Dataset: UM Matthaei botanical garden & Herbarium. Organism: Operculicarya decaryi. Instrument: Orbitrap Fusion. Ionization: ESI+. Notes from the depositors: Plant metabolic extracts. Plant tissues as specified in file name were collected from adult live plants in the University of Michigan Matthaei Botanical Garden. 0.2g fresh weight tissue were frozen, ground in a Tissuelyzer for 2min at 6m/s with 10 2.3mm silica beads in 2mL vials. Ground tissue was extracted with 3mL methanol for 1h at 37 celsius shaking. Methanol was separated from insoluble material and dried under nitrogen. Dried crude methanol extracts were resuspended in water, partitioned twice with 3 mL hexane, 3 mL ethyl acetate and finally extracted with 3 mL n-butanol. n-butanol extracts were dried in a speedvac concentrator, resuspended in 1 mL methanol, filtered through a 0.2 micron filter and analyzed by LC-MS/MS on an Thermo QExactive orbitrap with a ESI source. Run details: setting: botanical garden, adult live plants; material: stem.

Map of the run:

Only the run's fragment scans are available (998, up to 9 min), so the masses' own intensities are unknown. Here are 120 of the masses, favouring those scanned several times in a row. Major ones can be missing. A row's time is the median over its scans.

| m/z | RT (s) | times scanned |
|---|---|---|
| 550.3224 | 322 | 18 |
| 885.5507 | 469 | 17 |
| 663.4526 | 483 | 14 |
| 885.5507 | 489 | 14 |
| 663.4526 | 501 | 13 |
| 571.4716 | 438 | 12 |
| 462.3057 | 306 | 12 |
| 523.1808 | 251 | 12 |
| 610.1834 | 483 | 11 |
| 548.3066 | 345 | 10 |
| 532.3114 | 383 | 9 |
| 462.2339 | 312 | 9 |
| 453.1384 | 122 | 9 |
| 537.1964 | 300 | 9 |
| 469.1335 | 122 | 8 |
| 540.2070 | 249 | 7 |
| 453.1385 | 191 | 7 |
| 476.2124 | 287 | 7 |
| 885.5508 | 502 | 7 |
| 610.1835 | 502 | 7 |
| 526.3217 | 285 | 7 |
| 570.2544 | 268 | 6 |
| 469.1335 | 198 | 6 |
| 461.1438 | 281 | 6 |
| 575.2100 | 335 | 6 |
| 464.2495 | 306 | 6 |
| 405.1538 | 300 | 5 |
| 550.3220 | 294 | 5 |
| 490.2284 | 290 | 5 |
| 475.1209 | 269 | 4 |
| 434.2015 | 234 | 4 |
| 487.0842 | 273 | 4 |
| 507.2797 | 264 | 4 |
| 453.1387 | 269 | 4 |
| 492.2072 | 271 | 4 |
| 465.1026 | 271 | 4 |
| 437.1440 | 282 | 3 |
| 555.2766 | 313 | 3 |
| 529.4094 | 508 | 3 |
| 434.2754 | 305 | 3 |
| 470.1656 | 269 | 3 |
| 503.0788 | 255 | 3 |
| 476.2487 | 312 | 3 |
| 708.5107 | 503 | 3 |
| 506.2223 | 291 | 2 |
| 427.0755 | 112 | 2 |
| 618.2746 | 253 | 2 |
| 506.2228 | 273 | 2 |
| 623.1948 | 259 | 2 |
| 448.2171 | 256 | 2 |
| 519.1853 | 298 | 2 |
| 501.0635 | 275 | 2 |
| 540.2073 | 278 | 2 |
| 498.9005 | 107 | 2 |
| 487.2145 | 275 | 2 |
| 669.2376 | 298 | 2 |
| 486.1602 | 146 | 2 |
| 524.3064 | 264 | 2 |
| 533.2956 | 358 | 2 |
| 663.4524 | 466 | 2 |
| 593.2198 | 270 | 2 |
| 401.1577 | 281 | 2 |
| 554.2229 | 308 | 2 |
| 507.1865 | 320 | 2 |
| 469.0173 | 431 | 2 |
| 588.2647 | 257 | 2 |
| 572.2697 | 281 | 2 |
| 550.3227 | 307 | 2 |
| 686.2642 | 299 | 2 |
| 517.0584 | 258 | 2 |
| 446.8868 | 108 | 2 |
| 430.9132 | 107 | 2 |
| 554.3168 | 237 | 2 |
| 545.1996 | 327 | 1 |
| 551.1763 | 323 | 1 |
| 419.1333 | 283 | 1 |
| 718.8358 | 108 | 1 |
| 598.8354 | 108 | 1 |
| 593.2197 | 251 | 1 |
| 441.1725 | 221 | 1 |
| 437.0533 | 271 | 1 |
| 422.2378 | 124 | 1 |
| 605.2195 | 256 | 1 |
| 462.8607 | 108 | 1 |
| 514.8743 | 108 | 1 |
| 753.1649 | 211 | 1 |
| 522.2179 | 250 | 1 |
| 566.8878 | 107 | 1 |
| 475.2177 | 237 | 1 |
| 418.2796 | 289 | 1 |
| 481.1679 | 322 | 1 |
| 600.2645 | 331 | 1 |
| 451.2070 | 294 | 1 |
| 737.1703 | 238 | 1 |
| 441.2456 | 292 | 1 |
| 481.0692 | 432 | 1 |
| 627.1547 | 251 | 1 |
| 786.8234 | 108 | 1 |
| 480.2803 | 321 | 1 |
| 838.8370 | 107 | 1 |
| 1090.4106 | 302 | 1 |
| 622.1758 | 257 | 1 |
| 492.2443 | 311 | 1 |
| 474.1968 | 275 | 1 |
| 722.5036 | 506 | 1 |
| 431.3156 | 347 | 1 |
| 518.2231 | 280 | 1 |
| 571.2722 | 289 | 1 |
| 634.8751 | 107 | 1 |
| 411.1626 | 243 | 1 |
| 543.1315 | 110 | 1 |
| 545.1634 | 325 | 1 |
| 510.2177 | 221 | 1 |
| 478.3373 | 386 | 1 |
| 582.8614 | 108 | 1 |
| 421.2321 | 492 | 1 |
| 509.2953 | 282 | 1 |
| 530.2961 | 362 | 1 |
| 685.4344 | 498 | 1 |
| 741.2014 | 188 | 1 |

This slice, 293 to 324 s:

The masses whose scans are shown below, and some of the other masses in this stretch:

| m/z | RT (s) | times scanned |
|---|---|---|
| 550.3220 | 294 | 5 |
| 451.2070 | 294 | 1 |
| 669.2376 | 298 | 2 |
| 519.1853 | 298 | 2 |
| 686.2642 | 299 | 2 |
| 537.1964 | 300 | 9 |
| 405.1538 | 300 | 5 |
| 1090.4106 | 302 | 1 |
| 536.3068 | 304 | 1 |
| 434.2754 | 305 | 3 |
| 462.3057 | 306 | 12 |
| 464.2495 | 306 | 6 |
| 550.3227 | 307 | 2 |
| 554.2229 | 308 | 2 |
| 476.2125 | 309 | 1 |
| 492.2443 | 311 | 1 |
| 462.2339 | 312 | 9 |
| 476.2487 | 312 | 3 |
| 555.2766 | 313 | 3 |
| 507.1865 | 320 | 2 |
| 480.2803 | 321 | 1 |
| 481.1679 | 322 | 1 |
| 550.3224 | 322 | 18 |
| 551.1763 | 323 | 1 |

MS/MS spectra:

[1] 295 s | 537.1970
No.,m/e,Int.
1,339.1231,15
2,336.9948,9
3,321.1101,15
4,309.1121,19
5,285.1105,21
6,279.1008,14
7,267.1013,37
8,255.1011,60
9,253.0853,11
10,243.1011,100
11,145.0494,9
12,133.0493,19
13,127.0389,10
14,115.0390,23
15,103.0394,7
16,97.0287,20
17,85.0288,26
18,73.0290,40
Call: C26H33O12+; most likely C26H32O12 as [M+H]+. No structure assigned.
Peaks: 73.0290: C3H5O2+; 85.0288: C4H5O2+; 97.0287: C5H5O2+; 103.0394: C4H7O3+; 115.0390: C5H7O3+; 127.0389: C6H7O3+; 133.0493: C5H9O4+; 145.0494: C6H9O4+; 243.1011: C15H15O3+; 253.0853: C16H13O3+; 255.1011: C16H15O3+; 267.1013: C17H15O3+; 279.1008: C18H15O3+; 309.1121: C19H17O4+; 339.1231: C20H19O5+

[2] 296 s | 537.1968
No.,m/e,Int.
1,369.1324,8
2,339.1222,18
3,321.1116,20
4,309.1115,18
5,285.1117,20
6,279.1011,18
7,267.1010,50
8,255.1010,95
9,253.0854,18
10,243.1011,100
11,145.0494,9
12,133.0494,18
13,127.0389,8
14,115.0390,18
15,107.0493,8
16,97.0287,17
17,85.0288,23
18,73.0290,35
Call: C26H33O12+; most likely C26H32O12 as [M+H]+. No structure assigned.
Peaks: 73.0290: C3H5O2+; 85.0288: C4H5O2+; 97.0287: C5H5O2+; 107.0493: C7H7O+; 115.0390: C5H7O3+; 127.0389: C6H7O3+; 133.0494: C5H9O4+; 145.0494: C6H9O4+; 243.1011: C15H15O3+; 253.0854: C16H13O3+; 255.1010: C16H15O3+; 267.1010: C17H15O3+; 279.1011: C18H15O3+; 285.1117: C17H17O4+; 309.1115: C19H17O4+; 339.1222: C20H19O5+; 369.1324: C21H21O6+

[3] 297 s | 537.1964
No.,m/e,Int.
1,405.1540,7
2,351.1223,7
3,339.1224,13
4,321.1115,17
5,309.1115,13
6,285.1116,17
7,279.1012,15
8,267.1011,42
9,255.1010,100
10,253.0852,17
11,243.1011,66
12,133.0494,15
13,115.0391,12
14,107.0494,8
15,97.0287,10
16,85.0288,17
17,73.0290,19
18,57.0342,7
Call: C26H33O12+; most likely C26H32O12 as [M+H]+. No structure assigned. Likely class: Stilbenes.
Peaks: 57.0342: C3H5O+; 73.0290: C3H5O2+; 85.0288: C4H5O2+; 97.0287: C5H5O2+; 107.0494: C7H7O+; 115.0391: C5H7O3+; 133.0494: C5H9O4+; 243.1011: C15H15O3+; 253.0852: C16H13O3+; 255.1010: C16H15O3+; 267.1011: C17H15O3+; 279.1012: C18H15O3+; 285.1116: C17H17O4+; 309.1115: C19H17O4+; 339.1224: C20H19O5+; 405.1540: C21H25O8+

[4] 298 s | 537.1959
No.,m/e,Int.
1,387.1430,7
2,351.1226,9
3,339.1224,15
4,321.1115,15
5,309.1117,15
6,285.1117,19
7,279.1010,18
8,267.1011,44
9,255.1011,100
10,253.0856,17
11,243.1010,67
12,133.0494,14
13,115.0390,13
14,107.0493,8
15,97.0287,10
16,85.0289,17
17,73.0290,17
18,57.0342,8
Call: C26H33O12+; most likely C26H32O12 as [M+H]+. No structure assigned.
Peaks: 57.0342: C3H5O+; 73.0290: C3H5O2+; 85.0289: C4H5O2+; 97.0287: C5H5O2+; 107.0493: C7H7O+; 115.0390: C5H7O3+; 133.0494: C5H9O4+; 243.1010: C15H15O3+; 253.0856: C16H13O3+; 255.1011: C16H15O3+; 267.1011: C17H15O3+; 279.1010: C18H15O3+; 285.1117: C17H17O4+; 309.1117: C19H17O4+; 339.1224: C20H19O5+; 387.1430: C21H23O7+

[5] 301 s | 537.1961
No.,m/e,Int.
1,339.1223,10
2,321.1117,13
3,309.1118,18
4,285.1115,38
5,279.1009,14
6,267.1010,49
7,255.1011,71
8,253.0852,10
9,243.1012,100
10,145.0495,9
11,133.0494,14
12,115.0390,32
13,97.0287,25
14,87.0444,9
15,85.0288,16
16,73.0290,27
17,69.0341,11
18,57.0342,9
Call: C26H33O12+; most likely C26H32O12 as [M+H]+. No structure assigned.
Peaks: 57.0342: C3H5O+; 69.0341: C4H5O+; 73.0290: C3H5O2+; 85.0288: C4H5O2+; 87.0444: C4H7O2+; 97.0287: C5H5O2+; 115.0390: C5H7O3+; 133.0494: C5H9O4+; 145.0495: C6H9O4+; 243.1012: C15H15O3+; 253.0852: C16H13O3+; 255.1011: C16H15O3+; 267.1010: C17H15O3+; 279.1009: C18H15O3+; 285.1115: C17H17O4+; 309.1118: C19H17O4+; 339.1223: C20H19O5+

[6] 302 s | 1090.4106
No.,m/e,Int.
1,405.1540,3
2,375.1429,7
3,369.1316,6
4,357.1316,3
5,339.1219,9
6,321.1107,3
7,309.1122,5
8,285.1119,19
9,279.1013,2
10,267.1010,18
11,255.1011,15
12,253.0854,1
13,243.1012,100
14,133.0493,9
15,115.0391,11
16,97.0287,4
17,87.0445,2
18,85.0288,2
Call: Comes out with scan 1, and together they fit one molecule, C26H32O12, as [M+H]+ there and [2M+NH4]+ here. The ion is then C52H68NO24+.
Peaks: 97.0287: C5H5O2+; 115.0391: C5H7O3+; 133.0493: C5H9O4+; 243.1012: C15H15O3+; 255.1011: C16H15O3+; 267.1010: C17H15O3+; 285.1119: C17H17O4+; 309.1122: C19H17O4+; 339.1219: C20H19O5+; 375.1429: C20H23O7+

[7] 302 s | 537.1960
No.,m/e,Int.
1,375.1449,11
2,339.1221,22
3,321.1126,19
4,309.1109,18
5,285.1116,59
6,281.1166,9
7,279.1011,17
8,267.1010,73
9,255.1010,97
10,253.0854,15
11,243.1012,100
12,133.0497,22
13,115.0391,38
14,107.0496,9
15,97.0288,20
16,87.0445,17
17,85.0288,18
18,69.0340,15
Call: The ion is C26H33O12+. Likely class: Stilbenes.
Peaks: 69.0340: C4H5O+; 85.0288: C4H5O2+; 87.0445: C4H7O2+; 97.0288: C5H5O2+; 107.0496: C7H7O+; 115.0391: C5H7O3+; 133.0497: C5H9O4+; 243.1012: C15H15O3+; 253.0854: C16H13O3+; 255.1010: C16H15O3+; 267.1010: C17H15O3+; 279.1011: C18H15O3+; 281.1166: C18H17O3+; 285.1116: C17H17O4+; 339.1221: C20H19O5+; 375.1449: C20H23O7+

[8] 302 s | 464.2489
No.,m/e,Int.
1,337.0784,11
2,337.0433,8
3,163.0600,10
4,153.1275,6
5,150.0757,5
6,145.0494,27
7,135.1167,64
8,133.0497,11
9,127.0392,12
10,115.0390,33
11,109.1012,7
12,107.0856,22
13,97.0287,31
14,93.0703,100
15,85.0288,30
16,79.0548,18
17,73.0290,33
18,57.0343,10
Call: CC1(C)C2CC=C(COC3OC(COC4OCC(O)(CO)C4O)C(O)C(O)C3O)C1C2 or a close isomer (C21H34O10, [M+NH4]+). Likely class: Prenol lipids.
Chance of each structure for C21H34O10 [M+NH4]+: CC1(C)C2CC=C(COC3OC(COC4OC(CO)C(O)C4O)C(O)C(O)C3O)C1C2, p=0.09; CC1(C)C2CC=C(COC3OC(COC4OCC(O)(CO)C4O)C(O)C(O)C3O)C1C2, p=0.09; CC1(C)C2C=C(COC3OC(COC4OCC(O)(CO)C4O)C(O)C(O)C3O)CC1C2, p=0.08; CC1(C)C2CC=C(COC3OC(COC4OCC(O)C(O)C4O)C(O)C(O)C3O)C1C2, p=0.05; none of these, p=0.69
Peaks: 57.0343: C3H5O+; 73.0290: C3H5O2+; 79.0548: C6H7+; 85.0288: C4H5O2+; 93.0703: C7H9+; 97.0287: C5H5O2+; 107.0856: C8H11+; 109.1012: C8H13+; 115.0390: C5H7O3+; 127.0392: C6H7O3+; 133.0497: C5H9O4+; 135.1167: C10H15+; 145.0494: C6H9O4+; 150.0757: C5H12NO4+; 153.1275: C10H17O+; 163.0600: C6H11O5+

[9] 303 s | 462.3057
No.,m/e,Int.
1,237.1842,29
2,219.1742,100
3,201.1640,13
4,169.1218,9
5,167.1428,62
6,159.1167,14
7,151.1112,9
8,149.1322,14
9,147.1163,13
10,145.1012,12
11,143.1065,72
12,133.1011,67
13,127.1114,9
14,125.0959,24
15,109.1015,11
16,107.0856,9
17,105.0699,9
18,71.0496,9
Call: C23H44NO8+; most likely C23H40O8 as [M+NH4]+. No structure assigned.
Peaks: 71.0496: C4H7O+; 105.0699: C8H9+; 107.0856: C8H11+; 109.1015: C8H13+; 125.0959: C8H13O+; 127.1114: C8H15O+; 133.1011: C10H13+; 143.1065: C8H15O2+; 145.1012: C11H13+; 147.1163: C11H15+; 149.1322: C11H17+; 151.1112: C10H15O+; 159.1167: C12H15+; 167.1428: C11H19O+; 169.1218: C10H17O2+; 201.1640: C15H21+; 219.1742: C15H23O+; 237.1842: C15H25O2+

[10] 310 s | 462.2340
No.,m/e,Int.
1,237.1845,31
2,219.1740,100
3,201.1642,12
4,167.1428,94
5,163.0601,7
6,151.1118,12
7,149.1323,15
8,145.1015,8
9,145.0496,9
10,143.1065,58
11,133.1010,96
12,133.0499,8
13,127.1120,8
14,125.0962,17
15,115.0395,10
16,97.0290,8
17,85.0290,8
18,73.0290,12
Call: C21H36NO10+; most likely C21H32O10 as [M+NH4]+. No structure assigned. A better scan would help confirm this.
Peaks: 73.0290: C3H5O2+; 85.0290: C4H5O2+; 97.0290: C5H5O2+; 115.0395: C5H7O3+; 125.0962: C8H13O+; 127.1120: C8H15O+; 133.0499: C5H9O4+; 133.1010: C10H13+; 143.1065: C8H15O2+; 145.0496: C6H9O4+; 145.1015: C11H13+; 149.1323: C11H17+; 151.1118: C10H15O+; 163.0601: C6H11O5+; 167.1428: C11H19O+; 201.1642: C15H21+; 219.1740: C15H23O+; 237.1845: C15H25O2+

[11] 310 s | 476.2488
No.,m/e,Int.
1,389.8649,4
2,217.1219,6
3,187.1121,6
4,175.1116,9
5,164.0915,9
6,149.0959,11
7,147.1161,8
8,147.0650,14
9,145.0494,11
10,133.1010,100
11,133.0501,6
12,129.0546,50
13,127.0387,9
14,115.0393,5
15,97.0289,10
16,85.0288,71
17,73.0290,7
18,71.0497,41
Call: [M+NH4]+ of C22H34O10; a weak lead is CC(C)c1ccc(COC2OC(COC3OC(C)C(O)C(O)C3O)C(O)C(O)C2O)cc1 or something close to it.
Chance of each structure for C22H34O10 [M+NH4]+: CC(C)c1ccc(COC2OC(COC3OC(C)C(O)C(O)C3O)C(O)C(O)C2O)cc1, p=0.26; none of these, p=0.74
Peaks: 71.0497: C4H7O+; 73.0290: C3H5O2+; 85.0288: C4H5O2+; 97.0289: C5H5O2+; 115.0393: C5H7O3+; 127.0387: C6H7O3+; 129.0546: C6H9O3+; 133.0501: C5H9O4+; 133.1010: C10H13+; 145.0494: C6H9O4+; 147.0650: C6H11O4+; 147.1161: C11H15+; 149.0959: C10H13O+; 164.0915: C6H14NO4+; 175.1116: C12H15O+; 187.1121: C13H15O+; 217.1219: C14H17O2+

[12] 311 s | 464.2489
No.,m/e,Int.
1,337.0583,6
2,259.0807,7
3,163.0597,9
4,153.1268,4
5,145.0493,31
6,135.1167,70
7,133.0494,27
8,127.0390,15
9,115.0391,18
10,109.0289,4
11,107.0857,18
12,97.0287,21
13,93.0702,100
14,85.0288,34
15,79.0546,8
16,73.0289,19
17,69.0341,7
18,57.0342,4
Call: C21H38NO10+; most likely C21H34O10 as [M+NH4]+. No structure assigned.
Chance of each structure for C21H34O10 [M+NH4]+: CC1(C)C2CC=C(COC3OC(COC4OCC(O)(CO)C4O)C(O)C(O)C3O)C1C2, p=0.07; CC1(C)C2CC=C(COC3OC(COC4OC(CO)C(O)C4O)C(O)C(O)C3O)C1C2, p=0.06; CC1(C)C2C=C(COC3OC(COC4OCC(O)(CO)C4O)C(O)C(O)C3O)CC1C2, p=0.06; CC1(C)C2CC=C(COC3OC(COC4OCC(O)C(O)C4O)C(O)C(O)C3O)C1C2, p=0.05; none of these, p=0.76
Peaks: 57.0342: C3H5O+; 69.0341: C4H5O+; 73.0289: C3H5O2+; 79.0546: C6H7+; 85.0288: C4H5O2+; 93.0702: C7H9+; 97.0287: C5H5O2+; 107.0857: C8H11+; 115.0391: C5H7O3+; 127.0390: C6H7O3+; 133.0494: C5H9O4+; 135.1167: C10H15+; 145.0493: C6H9O4+; 153.1268: C10H17O+; 163.0597: C6H11O5+; 259.0807: C11H15O7+

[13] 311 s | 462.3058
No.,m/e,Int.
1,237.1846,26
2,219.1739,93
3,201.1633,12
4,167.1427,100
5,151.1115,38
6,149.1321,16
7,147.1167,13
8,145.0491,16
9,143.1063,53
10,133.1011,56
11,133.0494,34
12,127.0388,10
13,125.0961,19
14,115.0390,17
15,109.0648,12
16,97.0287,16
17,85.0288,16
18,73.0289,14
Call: C23H44NO8+; most likely C23H40O8 as [M+NH4]+. No structure assigned.
Peaks: 73.0289: C3H5O2+; 85.0288: C4H5O2+; 97.0287: C5H5O2+; 109.0648: C7H9O+; 115.0390: C5H7O3+; 125.0961: C8H13O+; 127.0388: C6H7O3+; 133.0494: C5H9O4+; 133.1011: C10H13+; 143.1063: C8H15O2+; 145.0491: C6H9O4+; 147.1167: C11H15+; 149.1321: C11H17+; 151.1115: C10H15O+; 167.1427: C11H19O+; 201.1633: C15H21+; 219.1739: C15H23O+; 237.1846: C15H25O2+

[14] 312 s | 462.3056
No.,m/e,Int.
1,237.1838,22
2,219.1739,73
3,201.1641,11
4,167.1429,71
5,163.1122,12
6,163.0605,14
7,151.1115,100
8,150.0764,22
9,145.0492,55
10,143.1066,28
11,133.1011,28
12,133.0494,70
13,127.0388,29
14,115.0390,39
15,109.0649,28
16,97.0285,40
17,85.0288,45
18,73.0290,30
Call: Ion formula probably C23H44NO8+.
Peaks: 73.0290: C3H5O2+; 85.0288: C4H5O2+; 97.0285: C5H5O2+; 109.0649: C7H9O+; 115.0390: C5H7O3+; 127.0388: C6H7O3+; 133.0494: C5H9O4+; 133.1011: C10H13+; 143.1066: C8H15O2+; 145.0492: C6H9O4+; 150.0764: C5H12NO4+; 151.1115: C10H15O+; 163.0605: C6H11O5+; 163.1122: C11H15O+; 167.1429: C11H19O+; 201.1641: C15H21+; 219.1739: C15H23O+

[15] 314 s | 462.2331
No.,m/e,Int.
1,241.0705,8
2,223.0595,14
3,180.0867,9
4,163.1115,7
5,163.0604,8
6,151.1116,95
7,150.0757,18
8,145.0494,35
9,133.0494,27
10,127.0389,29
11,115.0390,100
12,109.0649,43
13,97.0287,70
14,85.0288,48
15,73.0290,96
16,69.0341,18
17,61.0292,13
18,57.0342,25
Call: C21H36NO10+; most likely C21H32O10 as [M+NH4]+. No structure assigned.
Chance of each structure for C21H32O10 [M+NH4]+: Cc1ccc(C(C)C)cc1OC1OC(COC2OCC(O)C(O)C2O)C(O)C(O)C1O (in silico), p=0.05; Cc1ccc(C(C)C)c(OC2OC(COC3OCC(O)C(O)C3O)C(O)C(O)C2O)c1 (in silico), p=0.05; none of these, p=0.90
Peaks: 57.0342: C3H5O+; 61.0292: C2H5O2+; 69.0341: C4H5O+; 73.0290: C3H5O2+; 85.0288: C4H5O2+; 97.0287: C5H5O2+; 109.0649: C7H9O+; 115.0390: C5H7O3+; 127.0389: C6H7O3+; 133.0494: C5H9O4+; 145.0494: C6H9O4+; 150.0757: C5H12NO4+; 151.1116: C10H15O+; 163.0604: C6H11O5+; 163.1115: C11H15O+; 180.0867: C6H14NO5+; 223.0595: C11H11O5+; 241.0705: C11H13O6+

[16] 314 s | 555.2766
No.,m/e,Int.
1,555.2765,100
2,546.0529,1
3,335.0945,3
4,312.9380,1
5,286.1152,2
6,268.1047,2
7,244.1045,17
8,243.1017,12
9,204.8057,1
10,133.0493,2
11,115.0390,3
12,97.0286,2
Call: Ion formula probably C26H44NaO11+. A better scan would help confirm this.
Peaks: 97.0286: C5H5O2+; 115.0390: C5H7O3+; 133.0493: C5H9O4+; 243.1017: C15H15O3+; 335.0945: C11H20NaO10+; 555.2765: precursor

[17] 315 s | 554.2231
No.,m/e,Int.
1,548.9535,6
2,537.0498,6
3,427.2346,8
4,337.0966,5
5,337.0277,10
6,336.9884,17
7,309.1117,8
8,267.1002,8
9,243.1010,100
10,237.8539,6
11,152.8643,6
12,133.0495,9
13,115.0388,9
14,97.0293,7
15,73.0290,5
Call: C26H36NO12+; most likely C26H32O12 as [M+NH4]+. No structure assigned.
Chance of each structure for C26H32O12 [M+NH4]+: COc1cc(C=Cc2ccc(O)cc2)cc(OC2OC(COC3OCC(O)(CO)C3O)C(O)C(O)C2O)c1, p=0.16; none of these, p=0.84
Peaks: 73.0290: C3H5O2+; 97.0293: C5H5O2+; 115.0388: C5H7O3+; 133.0495: C5H9O4+; 243.1010: C15H15O3+

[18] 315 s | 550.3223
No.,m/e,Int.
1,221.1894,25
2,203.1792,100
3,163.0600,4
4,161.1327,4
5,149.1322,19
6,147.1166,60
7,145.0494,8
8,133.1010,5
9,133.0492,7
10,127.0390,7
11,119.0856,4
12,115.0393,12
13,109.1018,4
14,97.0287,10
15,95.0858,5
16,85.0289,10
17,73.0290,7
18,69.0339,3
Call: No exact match. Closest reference: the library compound, CC(O)C=CC1C(C)CC(OC2OC(COC3OCC(O)(CO)C3O)C(O)C(O)C2O)CC1(C)C ([M+NH4]+ 524.3065), shifted by +26.0157 (+C2H2). So [M+NH4]+ of C26H44O11. The formula is firmer than the structure.
Peaks: 69.0339: C4H5O+; 85.0289: C4H5O2+; 95.0858: C7H11+; 97.0287: C5H5O2+; 109.1018: C8H13+; 115.0393: C5H7O3+; 119.0856: C9H11+; 127.0390: C6H7O3+; 133.0492: C5H9O4+; 133.1010: C10H13+; 145.0494: C6H9O4+; 147.1166: C11H15+; 161.1327: C12H17+; 163.0600: C6H11O5+; 203.1792: C15H23+; 221.1894: C15H25O+

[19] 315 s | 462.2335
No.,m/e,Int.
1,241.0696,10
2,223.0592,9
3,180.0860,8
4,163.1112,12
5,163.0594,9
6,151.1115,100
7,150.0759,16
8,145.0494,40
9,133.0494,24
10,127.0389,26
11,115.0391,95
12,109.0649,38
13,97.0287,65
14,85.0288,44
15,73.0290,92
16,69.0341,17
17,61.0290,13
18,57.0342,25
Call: C21H36NO10+; most likely C21H32O10 as [M+NH4]+. No structure assigned.
Chance of each structure for C21H32O10 [M+NH4]+: Cc1ccc(C(C)C)cc1OC1OC(COC2OCC(O)C(O)C2O)C(O)C(O)C1O (in silico), p=0.05; Cc1ccc(C(C)C)c(OC2OC(COC3OCC(O)C(O)C3O)C(O)C(O)C2O)c1 (in silico), p=0.05; none of these, p=0.90
Peaks: 57.0342: C3H5O+; 61.0290: C2H5O2+; 69.0341: C4H5O+; 73.0290: C3H5O2+; 85.0288: C4H5O2+; 97.0287: C5H5O2+; 109.0649: C7H9O+; 115.0391: C5H7O3+; 127.0389: C6H7O3+; 133.0494: C5H9O4+; 145.0494: C6H9O4+; 150.0759: C5H12NO4+; 151.1115: C10H15O+; 163.0594: C6H11O5+; 163.1112: C11H15O+; 180.0860: C6H14NO5+; 223.0592: C11H11O5+

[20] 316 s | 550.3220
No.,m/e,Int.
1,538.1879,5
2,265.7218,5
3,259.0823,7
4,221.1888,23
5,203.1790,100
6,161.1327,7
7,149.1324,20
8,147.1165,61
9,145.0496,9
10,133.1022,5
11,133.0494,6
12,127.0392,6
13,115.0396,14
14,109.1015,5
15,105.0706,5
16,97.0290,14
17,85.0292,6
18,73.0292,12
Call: C26H48NO11+; most likely C26H44O11 as [M+NH4]+. No structure assigned.
Peaks: 73.0292: C3H5O2+; 85.0292: C4H5O2+; 97.0290: C5H5O2+; 105.0706: C8H9+; 109.1015: C8H13+; 115.0396: C5H7O3+; 127.0392: C6H7O3+; 133.0494: C5H9O4+; 145.0496: C6H9O4+; 147.1165: C11H15+; 149.1324: C11H17+; 161.1327: C12H17+; 203.1790: C15H23+

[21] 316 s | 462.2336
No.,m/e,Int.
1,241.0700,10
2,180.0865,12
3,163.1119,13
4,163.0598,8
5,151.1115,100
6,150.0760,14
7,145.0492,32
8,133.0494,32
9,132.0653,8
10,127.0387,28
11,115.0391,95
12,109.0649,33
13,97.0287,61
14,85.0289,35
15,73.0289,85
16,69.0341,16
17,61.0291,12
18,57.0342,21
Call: C21H36NO10+; most likely C21H32O10 as [M+NH4]+. No structure assigned.
Chance of each structure for C21H32O10 [M+NH4]+: Cc1ccc(C(C)C)cc1OC1OC(COC2OCC(O)C(O)C2O)C(O)C(O)C1O (in silico), p=0.05; Cc1ccc(C(C)C)c(OC2OC(COC3OCC(O)C(O)C3O)C(O)C(O)C2O)c1 (in silico), p=0.05; none of these, p=0.90
Peaks: 57.0342: C3H5O+; 61.0291: C2H5O2+; 69.0341: C4H5O+; 73.0289: C3H5O2+; 85.0289: C4H5O2+; 97.0287: C5H5O2+; 109.0649: C7H9O+; 115.0391: C5H7O3+; 127.0387: C6H7O3+; 133.0494: C5H9O4+; 145.0492: C6H9O4+; 150.0760: C5H12NO4+; 151.1115: C10H15O+; 163.0598: C6H11O5+; 163.1119: C11H15O+; 180.0865: C6H14NO5+; 241.0700: C11H13O6+

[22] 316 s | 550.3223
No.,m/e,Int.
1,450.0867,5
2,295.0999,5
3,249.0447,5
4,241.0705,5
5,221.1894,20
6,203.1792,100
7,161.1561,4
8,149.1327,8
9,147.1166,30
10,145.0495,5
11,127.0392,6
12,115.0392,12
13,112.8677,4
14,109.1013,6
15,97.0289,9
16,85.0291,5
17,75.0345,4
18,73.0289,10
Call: C26H48NO11+; most likely C26H44O11 as [M+NH4]+. No structure assigned.
Peaks: 73.0289: C3H5O2+; 85.0291: C4H5O2+; 97.0289: C5H5O2+; 109.1013: C8H13+; 115.0392: C5H7O3+; 127.0392: C6H7O3+; 145.0495: C6H9O4+; 147.1166: C11H15+; 149.1327: C11H17+; 203.1792: C15H23+; 221.1894: C15H25O+; 241.0705: C11H13O6+

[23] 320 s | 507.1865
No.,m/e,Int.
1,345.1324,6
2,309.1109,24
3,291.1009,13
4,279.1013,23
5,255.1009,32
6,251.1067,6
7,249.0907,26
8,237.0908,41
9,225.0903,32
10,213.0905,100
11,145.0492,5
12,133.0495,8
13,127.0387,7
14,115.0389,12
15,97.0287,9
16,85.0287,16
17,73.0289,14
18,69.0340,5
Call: C25H31O11+; most likely C25H30O11 as [M+H]+. No structure assigned. Likely class: Stilbenes.
Chance of each structure for C25H30O11 [M+H]+: Oc1cc(C=Cc2ccccc2)cc(OC2OC(COC3OCC(O)C(O)C3O)C(O)C(O)C2O)c1 (in silico), p=0.11; none of these, p=0.89
Peaks: 69.0340: C4H5O+; 73.0289: C3H5O2+; 85.0287: C4H5O2+; 97.0287: C5H5O2+; 115.0389: C5H7O3+; 127.0387: C6H7O3+; 133.0495: C5H9O4+; 145.0492: C6H9O4+; 213.0905: C14H13O2+; 225.0903: C15H13O2+; 237.0908: C16H13O2+; 249.0907: C17H13O2+; 251.1067: C17H15O2+; 255.1009: C16H15O3+; 279.1013: C18H15O3+; 345.1324: C19H21O6+

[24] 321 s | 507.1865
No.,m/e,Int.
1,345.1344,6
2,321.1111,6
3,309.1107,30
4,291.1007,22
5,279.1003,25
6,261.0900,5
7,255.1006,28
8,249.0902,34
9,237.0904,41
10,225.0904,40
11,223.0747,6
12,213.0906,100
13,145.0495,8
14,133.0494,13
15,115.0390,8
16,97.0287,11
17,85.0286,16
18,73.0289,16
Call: C25H31O11+; most likely C25H30O11 as [M+H]+. No structure assigned.
Chance of each structure for C25H30O11 [M+H]+: Oc1cc(C=Cc2ccccc2)cc(OC2OC(COC3OCC(O)C(O)C3O)C(O)C(O)C2O)c1 (in silico), p=0.11; none of these, p=0.89
Peaks: 73.0289: C3H5O2+; 85.0286: C4H5O2+; 97.0287: C5H5O2+; 115.0390: C5H7O3+; 133.0494: C5H9O4+; 145.0495: C6H9O4+; 213.0906: C14H13O2+; 223.0747: C15H11O2+; 225.0904: C15H13O2+; 237.0904: C16H13O2+; 249.0902: C17H13O2+; 255.1006: C16H15O3+; 261.0900: C18H13O2+

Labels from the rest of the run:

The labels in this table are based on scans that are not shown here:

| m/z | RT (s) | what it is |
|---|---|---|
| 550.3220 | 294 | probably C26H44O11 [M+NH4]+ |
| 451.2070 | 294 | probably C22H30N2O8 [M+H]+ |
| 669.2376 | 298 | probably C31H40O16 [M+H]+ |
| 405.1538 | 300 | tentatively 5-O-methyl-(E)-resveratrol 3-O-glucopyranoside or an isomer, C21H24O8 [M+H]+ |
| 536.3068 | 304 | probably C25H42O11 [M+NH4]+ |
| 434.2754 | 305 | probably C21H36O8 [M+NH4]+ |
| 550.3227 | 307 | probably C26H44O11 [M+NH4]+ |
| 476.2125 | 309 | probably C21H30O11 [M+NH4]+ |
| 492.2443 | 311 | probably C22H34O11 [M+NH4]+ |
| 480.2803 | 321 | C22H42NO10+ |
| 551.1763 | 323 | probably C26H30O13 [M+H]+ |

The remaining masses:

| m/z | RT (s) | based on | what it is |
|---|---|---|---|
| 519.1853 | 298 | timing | probably [M+H-H2O]+ of the molecule that gives 537.1964 (C26H32O12) |
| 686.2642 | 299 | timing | probably [M+NH4]+ of the molecule that gives 669.2376 (C31H40O16) |
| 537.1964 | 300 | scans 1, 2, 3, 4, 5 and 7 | probably C26H32O12 [M+H]+ |
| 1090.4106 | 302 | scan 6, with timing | probably [2M+NH4]+ of the molecule that gives 537.1964 (C26H32O12) |
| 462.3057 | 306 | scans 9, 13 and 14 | probably C23H40O8 [M+NH4]+ |
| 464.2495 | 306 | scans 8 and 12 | CC1(C)C2CC=C(COC3OC(COC4OCC(O)(CO)C4O)C(O)C(O)C3O)C1C2 or an isomer, C21H34O10 [M+NH4]+ |
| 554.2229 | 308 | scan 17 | probably C26H32O12 [M+NH4]+ |
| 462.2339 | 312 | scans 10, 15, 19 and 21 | probably C21H32O10 [M+NH4]+ |
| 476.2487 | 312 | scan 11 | tentatively CC(C)c1ccc(COC2OC(COC3OC(C)C(O)C(O)C3O)C(O)C(O)C2O)cc1 or an isomer, C22H34O10 [M+NH4]+ |
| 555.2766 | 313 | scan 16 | tentatively C26H44NaO11+ |
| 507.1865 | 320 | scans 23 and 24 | probably C25H30O11 [M+H]+ |
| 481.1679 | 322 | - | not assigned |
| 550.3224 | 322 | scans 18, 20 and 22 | probably C26H44O11 [M+NH4]+ |

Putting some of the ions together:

- At 298 s, 2 masses probably come from one molecule, C31H40O16: 669.2376 [M+H]+ and 686.2642 [M+NH4]+.
- At 300 s, 3 masses probably come from one molecule, C26H32O12: 537.1964 [M+H]+, 519.1853 [M+H-H2O]+ and 1090.4106 [2M+NH4]+.